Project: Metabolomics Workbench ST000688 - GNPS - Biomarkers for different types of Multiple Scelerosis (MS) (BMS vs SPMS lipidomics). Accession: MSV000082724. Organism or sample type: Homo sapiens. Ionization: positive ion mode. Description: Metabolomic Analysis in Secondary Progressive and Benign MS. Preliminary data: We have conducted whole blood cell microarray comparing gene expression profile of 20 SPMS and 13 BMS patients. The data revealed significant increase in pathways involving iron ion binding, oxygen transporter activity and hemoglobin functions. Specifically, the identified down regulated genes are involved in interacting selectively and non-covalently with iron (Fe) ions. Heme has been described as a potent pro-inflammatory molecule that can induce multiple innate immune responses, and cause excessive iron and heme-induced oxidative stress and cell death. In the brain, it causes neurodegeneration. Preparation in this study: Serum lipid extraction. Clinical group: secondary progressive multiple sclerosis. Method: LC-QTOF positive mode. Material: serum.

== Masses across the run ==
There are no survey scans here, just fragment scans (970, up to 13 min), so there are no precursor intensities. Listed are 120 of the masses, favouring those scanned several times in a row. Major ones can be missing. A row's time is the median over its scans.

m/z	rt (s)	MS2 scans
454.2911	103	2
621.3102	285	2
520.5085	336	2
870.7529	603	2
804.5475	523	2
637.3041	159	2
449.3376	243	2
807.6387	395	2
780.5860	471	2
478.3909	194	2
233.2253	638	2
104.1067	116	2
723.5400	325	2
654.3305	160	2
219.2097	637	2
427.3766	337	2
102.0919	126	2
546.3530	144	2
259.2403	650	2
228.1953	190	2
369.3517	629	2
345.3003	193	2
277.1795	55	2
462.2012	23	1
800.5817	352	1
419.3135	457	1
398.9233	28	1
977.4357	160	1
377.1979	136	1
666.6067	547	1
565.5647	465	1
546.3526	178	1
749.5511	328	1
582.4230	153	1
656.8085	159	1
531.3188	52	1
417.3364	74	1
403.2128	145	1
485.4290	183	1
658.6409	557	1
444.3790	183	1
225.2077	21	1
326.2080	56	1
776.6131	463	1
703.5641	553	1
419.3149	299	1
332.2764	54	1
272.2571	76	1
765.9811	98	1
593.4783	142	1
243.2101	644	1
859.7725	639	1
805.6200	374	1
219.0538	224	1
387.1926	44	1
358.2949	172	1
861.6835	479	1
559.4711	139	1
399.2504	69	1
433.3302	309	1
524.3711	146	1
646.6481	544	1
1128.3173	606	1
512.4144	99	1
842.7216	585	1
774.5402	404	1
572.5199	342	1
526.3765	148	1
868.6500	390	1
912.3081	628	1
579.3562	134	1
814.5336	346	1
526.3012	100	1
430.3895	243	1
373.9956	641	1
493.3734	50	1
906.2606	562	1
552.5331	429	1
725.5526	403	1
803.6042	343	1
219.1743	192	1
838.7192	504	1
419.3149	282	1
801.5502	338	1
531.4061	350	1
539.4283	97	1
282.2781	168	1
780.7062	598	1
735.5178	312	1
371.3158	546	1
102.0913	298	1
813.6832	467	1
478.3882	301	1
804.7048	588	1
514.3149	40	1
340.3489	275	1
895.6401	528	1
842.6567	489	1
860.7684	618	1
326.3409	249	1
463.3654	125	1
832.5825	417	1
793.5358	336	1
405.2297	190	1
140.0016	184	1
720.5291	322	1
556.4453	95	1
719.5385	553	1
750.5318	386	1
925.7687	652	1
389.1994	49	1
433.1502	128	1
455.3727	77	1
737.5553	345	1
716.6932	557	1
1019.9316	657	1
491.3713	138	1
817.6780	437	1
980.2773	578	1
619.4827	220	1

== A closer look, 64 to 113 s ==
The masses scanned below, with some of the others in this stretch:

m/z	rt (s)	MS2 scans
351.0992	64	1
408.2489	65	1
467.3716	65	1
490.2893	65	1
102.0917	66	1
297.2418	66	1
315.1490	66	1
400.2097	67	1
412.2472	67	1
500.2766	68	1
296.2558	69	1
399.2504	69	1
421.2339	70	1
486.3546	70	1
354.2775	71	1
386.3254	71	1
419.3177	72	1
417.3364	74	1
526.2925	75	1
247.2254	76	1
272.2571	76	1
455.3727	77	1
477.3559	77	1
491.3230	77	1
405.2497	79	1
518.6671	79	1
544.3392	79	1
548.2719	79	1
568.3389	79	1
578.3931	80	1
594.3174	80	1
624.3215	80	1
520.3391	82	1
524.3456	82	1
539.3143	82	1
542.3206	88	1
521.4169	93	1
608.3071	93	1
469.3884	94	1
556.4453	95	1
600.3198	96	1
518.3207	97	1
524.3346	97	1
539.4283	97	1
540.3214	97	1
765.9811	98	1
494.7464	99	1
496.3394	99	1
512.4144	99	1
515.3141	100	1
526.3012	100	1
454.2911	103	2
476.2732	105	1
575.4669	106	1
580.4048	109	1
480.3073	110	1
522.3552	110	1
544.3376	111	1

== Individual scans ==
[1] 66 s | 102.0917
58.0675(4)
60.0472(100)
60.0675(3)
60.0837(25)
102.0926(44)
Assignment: Ion formula probably C5H12NO+. Some main peaks are unassigned, so the spectrum may be mixed.

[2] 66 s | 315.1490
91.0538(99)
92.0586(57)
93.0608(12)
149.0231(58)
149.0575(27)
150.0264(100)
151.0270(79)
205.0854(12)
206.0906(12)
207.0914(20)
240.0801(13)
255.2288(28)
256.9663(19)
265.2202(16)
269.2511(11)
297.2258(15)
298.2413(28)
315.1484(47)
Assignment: By mass alone: 91.0538 C7H7+. Commonly read as 91.0538 (benzyl or tropylium), though other structures fit.

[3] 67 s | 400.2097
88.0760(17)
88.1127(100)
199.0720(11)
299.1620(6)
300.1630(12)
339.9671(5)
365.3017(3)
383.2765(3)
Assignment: Ion formula probably C23H30NO5+. This scan alone may not settle the call.
Annotated peaks: 299.1620: C19H23O3+

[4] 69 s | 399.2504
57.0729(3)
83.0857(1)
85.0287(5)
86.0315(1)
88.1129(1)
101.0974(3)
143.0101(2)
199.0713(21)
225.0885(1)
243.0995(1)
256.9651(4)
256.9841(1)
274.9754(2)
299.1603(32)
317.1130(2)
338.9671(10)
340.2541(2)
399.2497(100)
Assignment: Tri(butoxyethyl)phosphate, CCCCOCCOP(=O)(OCCOCCCC)OCCOCCCC; C18H39O7P, [M+H]+. No standard was run. Likely class: Organic phosphoric acids and derivatives.
Chance of each structure for C18H39O7P [M+H]+: Tri(butoxyethyl)phosphate, CCCCOCCOP(=O)(OCCOCCCC)OCCOCCCC (0.94); something else (0.06)
Annotated peaks: 399.2497: C18H40O7P+ precursor; 299.1603: C12H28O6P+; 143.0101: C2H8O5P+; 85.0287: C4H5O2+

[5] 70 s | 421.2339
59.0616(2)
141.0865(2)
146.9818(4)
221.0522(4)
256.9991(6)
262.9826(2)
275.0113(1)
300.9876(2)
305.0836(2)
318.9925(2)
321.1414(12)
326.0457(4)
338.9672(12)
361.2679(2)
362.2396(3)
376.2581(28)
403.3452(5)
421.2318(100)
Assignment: Elutes with scan 4, and together they fit one molecule, C18H39O7P, as [M+H]+ there and [M+Na]+ here. That would make the ion C18H39NaO7P+.

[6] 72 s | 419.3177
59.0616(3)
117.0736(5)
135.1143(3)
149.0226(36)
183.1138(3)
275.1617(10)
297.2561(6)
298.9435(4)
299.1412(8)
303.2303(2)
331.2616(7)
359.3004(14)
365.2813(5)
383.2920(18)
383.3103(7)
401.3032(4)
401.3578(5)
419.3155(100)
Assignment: Ion formula probably C26H43O4+. This scan alone may not settle the call.
Chance of each structure: Diisononyl phthalate, CC(C)CCCCCCOC(=O)c1ccccc1C(=O)OCCCCCCC(C)C as [M+H]+ (0.14); CCC1C(O)C2C3CCC(C(C)CCC(=O)O)C3(C)CC(O)C2C2(C)CCC(O)CC12 as [M+H-H2O]+ (0.07); CCC1C(O)C2C(CC(O)C3(C)C(C(C)CCC(=O)O)CCC23)C2(C)CCC(O)CC12 as [M+H-H2O]+ (0.06); something else (0.73)
Annotated peaks: 419.3155: C26H43O4+ precursor; 401.3032: C26H41O3+ (H2O lost); 383.2920: C26H39O2+ (2 H2O lost); 365.2813: C26H37O+ (3 H2O lost); 331.2616: C22H35O2+ (C4H8O2 lost); 303.2303: C20H31O2+; 297.2561: C22H33+; 149.0226: C8H5O3+

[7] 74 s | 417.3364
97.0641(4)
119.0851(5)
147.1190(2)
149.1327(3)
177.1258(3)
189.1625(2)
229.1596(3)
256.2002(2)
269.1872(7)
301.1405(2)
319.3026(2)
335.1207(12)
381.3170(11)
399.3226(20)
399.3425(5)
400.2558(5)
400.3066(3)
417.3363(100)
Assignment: Composition C27H45O3+; not identified further.

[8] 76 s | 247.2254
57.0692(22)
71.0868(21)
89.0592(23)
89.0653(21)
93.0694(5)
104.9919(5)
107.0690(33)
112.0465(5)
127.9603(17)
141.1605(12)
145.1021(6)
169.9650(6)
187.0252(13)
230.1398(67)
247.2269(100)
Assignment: By mass alone: 89.0592 C4H9O2+, 57.0692 C4H9+. Commonly read as 89.0592 (polyethylene glycol unit), though other structures fit.

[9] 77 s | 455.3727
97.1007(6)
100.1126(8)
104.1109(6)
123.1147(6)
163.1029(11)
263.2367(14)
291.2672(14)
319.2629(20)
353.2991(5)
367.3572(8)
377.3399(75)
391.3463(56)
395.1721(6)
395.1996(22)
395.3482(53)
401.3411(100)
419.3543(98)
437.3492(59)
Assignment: Ion formula probably C27H51O5+.
Annotated peaks: 419.3543: C27H47O3+ (2 H2O lost); 401.3411: C27H45O2+ (3 H2O lost); 377.3399: C25H45O2+ (C2H6O3 lost); 367.3572: C24H47O2+ (C3H4O3 lost); 291.2672: C20H35O+; 263.2367: C18H31O+; 97.1007: C7H13+

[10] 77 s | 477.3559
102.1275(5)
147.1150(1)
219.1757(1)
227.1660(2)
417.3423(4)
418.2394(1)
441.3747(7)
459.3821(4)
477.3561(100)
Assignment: Ion formula probably C27H50NaO5+. This ion alone may not settle the call.

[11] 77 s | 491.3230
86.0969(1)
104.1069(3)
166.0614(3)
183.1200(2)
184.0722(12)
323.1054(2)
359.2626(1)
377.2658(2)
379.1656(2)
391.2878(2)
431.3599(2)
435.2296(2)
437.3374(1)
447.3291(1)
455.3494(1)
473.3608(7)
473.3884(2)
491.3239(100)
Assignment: A weak lead: SM 19:2;O2, C24H47N2O6P, [M+H]+.

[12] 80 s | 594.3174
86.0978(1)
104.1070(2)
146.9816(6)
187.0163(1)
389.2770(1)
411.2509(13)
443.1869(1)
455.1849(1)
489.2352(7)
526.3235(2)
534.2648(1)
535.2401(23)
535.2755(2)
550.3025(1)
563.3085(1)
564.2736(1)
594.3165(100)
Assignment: Ion formula probably C29H50NNaO8P+.
Annotated peaks: 594.3165: C29H50NNaO8P+ precursor; 535.2755: C27H45NaO7P+ (C2H5NO lost); 535.2401: C26H41NaO8P+ (C3H9N lost); 489.2352: C25H39NaO6P+; 455.1849: C22H32O8P+; 146.9816: C2H5NaO4P+; 104.1070: C5H14NO+

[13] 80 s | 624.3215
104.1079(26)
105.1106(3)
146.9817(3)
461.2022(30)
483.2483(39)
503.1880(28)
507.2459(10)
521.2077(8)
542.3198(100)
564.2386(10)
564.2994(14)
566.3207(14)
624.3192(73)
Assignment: Losses from the precursor: C2H4O2 to 564.2994. By mass alone: 104.1079 C5H14NO+. Commonly read as 104.1079 (choline), though other structures fit.

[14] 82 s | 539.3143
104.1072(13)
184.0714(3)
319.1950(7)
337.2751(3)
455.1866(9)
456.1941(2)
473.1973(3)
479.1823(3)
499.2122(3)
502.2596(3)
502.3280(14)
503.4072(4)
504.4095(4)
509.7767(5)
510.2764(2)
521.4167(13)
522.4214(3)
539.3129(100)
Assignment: By mass alone: 104.1072 C5H14NO+. Commonly read as 104.1072 (choline), though other structures fit.

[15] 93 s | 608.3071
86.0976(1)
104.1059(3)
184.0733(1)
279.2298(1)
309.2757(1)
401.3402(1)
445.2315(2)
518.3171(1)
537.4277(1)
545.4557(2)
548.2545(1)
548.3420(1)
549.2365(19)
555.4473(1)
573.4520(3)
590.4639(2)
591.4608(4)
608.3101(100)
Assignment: Losses from the precursor: C3H9N to 549.2365. By mass alone: 104.1059 C5H14NO+. Commonly read as 104.1059 (choline), though other structures fit.

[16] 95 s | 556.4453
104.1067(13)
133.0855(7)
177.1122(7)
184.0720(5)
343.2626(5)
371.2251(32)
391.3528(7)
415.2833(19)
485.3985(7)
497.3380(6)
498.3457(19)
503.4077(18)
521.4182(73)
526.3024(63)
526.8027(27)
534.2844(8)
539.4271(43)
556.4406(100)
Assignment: Composition C28H62NO9+; not identified further. This scan alone may not settle the call.

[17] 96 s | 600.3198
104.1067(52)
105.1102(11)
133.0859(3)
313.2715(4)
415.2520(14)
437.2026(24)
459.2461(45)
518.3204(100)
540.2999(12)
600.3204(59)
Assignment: Losses from the precursor: C2H4O2 to 540.2999. By mass alone: 104.1067 C5H14NO+. Commonly read as 104.1067 (choline), though other structures fit.

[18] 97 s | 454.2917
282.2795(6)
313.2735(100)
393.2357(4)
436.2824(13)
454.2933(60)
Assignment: [M+H]+ of LPE 16:0, C21H44NO7P (rule-based lipid annotation). The spectrum gives chain length, not branching or attachment site.
Annotated peaks: 454.2933: C21H45NO7P+ precursor; 436.2824: C21H43NO6P+ (H2O lost); 313.2735: C19H37O3+; 282.2795: C18H36NO+

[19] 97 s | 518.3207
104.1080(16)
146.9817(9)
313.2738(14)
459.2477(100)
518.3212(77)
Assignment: Lipid LPC 16:0 (C24H50NO7P, [M+Na]+), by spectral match. The spectrum gives chain length, not branching or attachment site.
Annotated peaks: 518.3212: C24H50NNaO7P+ precursor; 459.2477: C21H41NaO7P+ (C3H9N lost); 313.2738: C19H37O3+; 146.9817: C2H5NaO4P+; 104.1080: C5H14NO+

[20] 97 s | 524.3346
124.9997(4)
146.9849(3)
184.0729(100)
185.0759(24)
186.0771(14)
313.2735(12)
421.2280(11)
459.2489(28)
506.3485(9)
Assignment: Ion C25H51NO8P+, likely [M+H]+ of C25H50NO8P; structure open.
Annotated peaks: 313.2735: C19H37O3+; 184.0729: C5H15NO4P+

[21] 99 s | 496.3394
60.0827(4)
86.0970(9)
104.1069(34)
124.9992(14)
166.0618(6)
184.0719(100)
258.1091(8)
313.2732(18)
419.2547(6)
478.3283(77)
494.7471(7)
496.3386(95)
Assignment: Elutes with scan 19, and together they fit one molecule, C24H50NO7P, as [M+Na]+ there and [M+H]+ here. Fragments are those of a lysophosphatidylcholine. Mass fits LPC 16:0, C24H50NO7P, as [M+H]+.
Annotated peaks: 496.3386: C24H51NO7P+ precursor; 478.3283: C24H49NO6P+ (H2O lost); 419.2547: C21H40O6P+; 313.2732: C19H37O3+; 258.1091: C8H21NO6P+; 184.0719: C5H15NO4P+; 166.0618: C5H13NO3P+; 124.9992: C2H6O4P+; 104.1069: C5H14NO+; 86.0970: C5H12N+

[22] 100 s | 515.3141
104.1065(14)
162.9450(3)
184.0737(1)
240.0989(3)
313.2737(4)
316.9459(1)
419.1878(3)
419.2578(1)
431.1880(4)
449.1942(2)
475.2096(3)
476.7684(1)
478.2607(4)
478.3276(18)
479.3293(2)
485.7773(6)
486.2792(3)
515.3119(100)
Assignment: By mass alone: 104.1065 C5H14NO+. Commonly read as 104.1065 (choline), though other structures fit.

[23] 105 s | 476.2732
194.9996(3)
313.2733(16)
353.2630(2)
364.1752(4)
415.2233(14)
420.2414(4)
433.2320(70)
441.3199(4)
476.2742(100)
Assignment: Comes out with scan 18, and together they fit one molecule, C21H44NO7P, as [M+H]+ there and [M+Na]+ here. C21H44NO7P, seen as [M+Na]+: LPE 16:0.
Annotated peaks: 476.2742: C21H44NNaO7P+ precursor; 433.2320: C19H39NaO7P+ (C2H5N lost); 415.2233: C19H37NaO6P+ (C2H7NO lost); 313.2733: C19H37O3+

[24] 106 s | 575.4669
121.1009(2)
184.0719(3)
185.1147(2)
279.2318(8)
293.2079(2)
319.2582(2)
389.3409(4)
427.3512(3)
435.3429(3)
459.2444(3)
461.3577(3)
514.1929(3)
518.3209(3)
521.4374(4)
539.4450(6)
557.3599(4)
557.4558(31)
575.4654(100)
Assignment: Composition C36H63O5+; not identified further.
Annotated peaks: 575.4654: C36H63O5+ precursor; 557.4558: C36H61O4+ (H2O lost); 539.4450: C36H59O3+ (2 H2O lost); 521.4374: C36H57O2+ (3 H2O lost); 389.3409: C26H45O2+; 279.2318: C18H31O2+; 121.1009: C9H13+

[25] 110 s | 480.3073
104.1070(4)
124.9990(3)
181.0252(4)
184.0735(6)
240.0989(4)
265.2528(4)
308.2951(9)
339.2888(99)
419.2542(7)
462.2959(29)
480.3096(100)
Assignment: Composition C23H47NO7P+; not identified further.
Annotated peaks: 480.3096: C23H47NO7P+ precursor; 462.2959: C23H45NO6P+ (H2O lost); 419.2542: C21H40O6P+ (C2H7NO lost); 339.2888: C21H39O3+; 308.2951: C20H38NO+; 265.2528: C18H33O+; 240.0989: C8H19NO5P+; 184.0735: C5H15NO4P+; 181.0252: C5H10O5P+; 104.1070: C5H14NO+

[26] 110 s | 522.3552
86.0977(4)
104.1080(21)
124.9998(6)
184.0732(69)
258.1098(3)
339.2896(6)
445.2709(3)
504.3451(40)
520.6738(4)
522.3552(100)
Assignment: Level 3: LPC 18:1 | C26H52NO7P | [M+H]+. The chain is known only by its carbons and double bonds.
Annotated peaks: 522.3552: C26H53NO7P+ precursor; 504.3451: C26H51NO6P+ (H2O lost); 339.2896: C21H39O3+; 258.1098: C8H21NO6P+; 184.0732: C5H15NO4P+; 124.9998: C2H6O4P+; 104.1080: C5H14NO+

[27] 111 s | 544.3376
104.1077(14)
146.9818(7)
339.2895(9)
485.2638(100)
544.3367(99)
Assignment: Comes out with scan 26, and together they fit one molecule, C26H52NO7P, as [M+H]+ there and [M+Na]+ here. A weak lead: LPC 18:1, C26H52NO7P, [M+Na]+. This ion alone may not settle the call.
Annotated peaks: 544.3367: C26H52NNaO7P+ precursor; 485.2638: C23H43NaO7P+ (C3H9N lost); 339.2895: C21H39O3+; 146.9818: C2H5NaO4P+; 104.1077: C5H14NO+

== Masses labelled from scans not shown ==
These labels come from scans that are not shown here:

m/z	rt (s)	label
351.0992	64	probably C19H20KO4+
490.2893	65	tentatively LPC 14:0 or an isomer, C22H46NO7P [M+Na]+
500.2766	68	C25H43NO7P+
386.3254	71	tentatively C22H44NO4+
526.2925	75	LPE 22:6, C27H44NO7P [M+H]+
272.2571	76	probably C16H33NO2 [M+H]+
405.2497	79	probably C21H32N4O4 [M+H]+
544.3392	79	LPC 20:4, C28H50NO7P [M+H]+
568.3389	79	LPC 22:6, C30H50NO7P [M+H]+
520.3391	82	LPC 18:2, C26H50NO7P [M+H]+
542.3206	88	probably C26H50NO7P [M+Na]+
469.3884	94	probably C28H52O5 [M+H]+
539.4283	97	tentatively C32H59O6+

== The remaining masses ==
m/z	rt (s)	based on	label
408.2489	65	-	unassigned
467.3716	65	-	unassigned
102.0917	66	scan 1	tentatively C5H12NO+ (the spectrum may be mixed)
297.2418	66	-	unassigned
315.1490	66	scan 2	unassigned
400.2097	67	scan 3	tentatively C23H30NO5+
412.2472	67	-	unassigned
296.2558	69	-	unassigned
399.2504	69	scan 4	Tri(butoxyethyl)phosphate, C18H39O7P [M+H]+, usually a lab contaminant
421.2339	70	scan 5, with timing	probably [M+Na]+ of the molecule that gives 399.2504 (Tri(butoxyethyl)phosphate), usually a lab contaminant
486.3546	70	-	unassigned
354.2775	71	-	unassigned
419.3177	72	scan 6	tentatively C26H43O4+
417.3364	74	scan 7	probably C27H45O3+
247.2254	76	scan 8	unassigned
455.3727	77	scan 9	tentatively C27H51O5+
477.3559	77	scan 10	tentatively C27H50NaO5+
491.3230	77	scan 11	tentatively SM 19:2;O2, C24H47N2O6P [M+H]+
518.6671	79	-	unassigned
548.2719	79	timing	probably [M+Na]+ of the molecule that gives 526.2925 (LPE 22:6)
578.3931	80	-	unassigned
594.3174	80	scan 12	tentatively C29H50NNaO8P+
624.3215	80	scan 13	unassigned
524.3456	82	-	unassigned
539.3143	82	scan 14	unassigned
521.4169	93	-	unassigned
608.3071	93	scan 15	unassigned
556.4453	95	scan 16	probably C28H62NO9+
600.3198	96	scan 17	unassigned
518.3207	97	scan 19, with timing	probably [M+Na]+ of the molecule that gives 496.3394 (LPC 16:0)
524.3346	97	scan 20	probably C25H50NO8P [M+H]+
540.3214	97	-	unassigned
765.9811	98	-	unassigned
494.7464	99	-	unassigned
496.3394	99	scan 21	LPC 16:0, C24H50NO7P [M+H]+
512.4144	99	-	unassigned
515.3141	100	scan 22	unassigned
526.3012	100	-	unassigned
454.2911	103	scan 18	LPE 16:0, C21H44NO7P [M+H]+
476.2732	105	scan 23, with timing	probably [M+Na]+ of the molecule that gives 454.2911 (LPE 16:0)
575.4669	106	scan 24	C36H63O5+
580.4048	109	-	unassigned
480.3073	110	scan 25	C23H47NO7P+
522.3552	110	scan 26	LPC 18:1, C26H52NO7P [M+H]+
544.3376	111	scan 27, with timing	probably [M+Na]+ of the molecule that gives 522.3552 (LPC 18:1)

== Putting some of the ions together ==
- At 69 s, 2 masses probably come from one molecule, Tri(butoxyethyl)phosphate (C18H39O7P), usually a lab contaminant: 399.2504 [M+H]+ and 421.2339 [M+Na]+.
- At 75 s, 2 masses probably come from one molecule, LPE 22:6 (C27H44NO7P): 526.2925 [M+H]+ and 548.2719 [M+Na]+.
- At 99 s, 2 masses probably come from one molecule, LPC 16:0 (C24H50NO7P): 496.3394 [M+H]+ and 518.3207 [M+Na]+.
- At 103 s, 2 masses probably come from one molecule, LPE 16:0 (C21H44NO7P): 454.2911 [M+H]+ and 476.2732 [M+Na]+.
- At 110 s, 2 masses probably come from one molecule, LPC 18:1 (C26H52NO7P): 522.3552 [M+H]+ and 544.3376 [M+Na]+.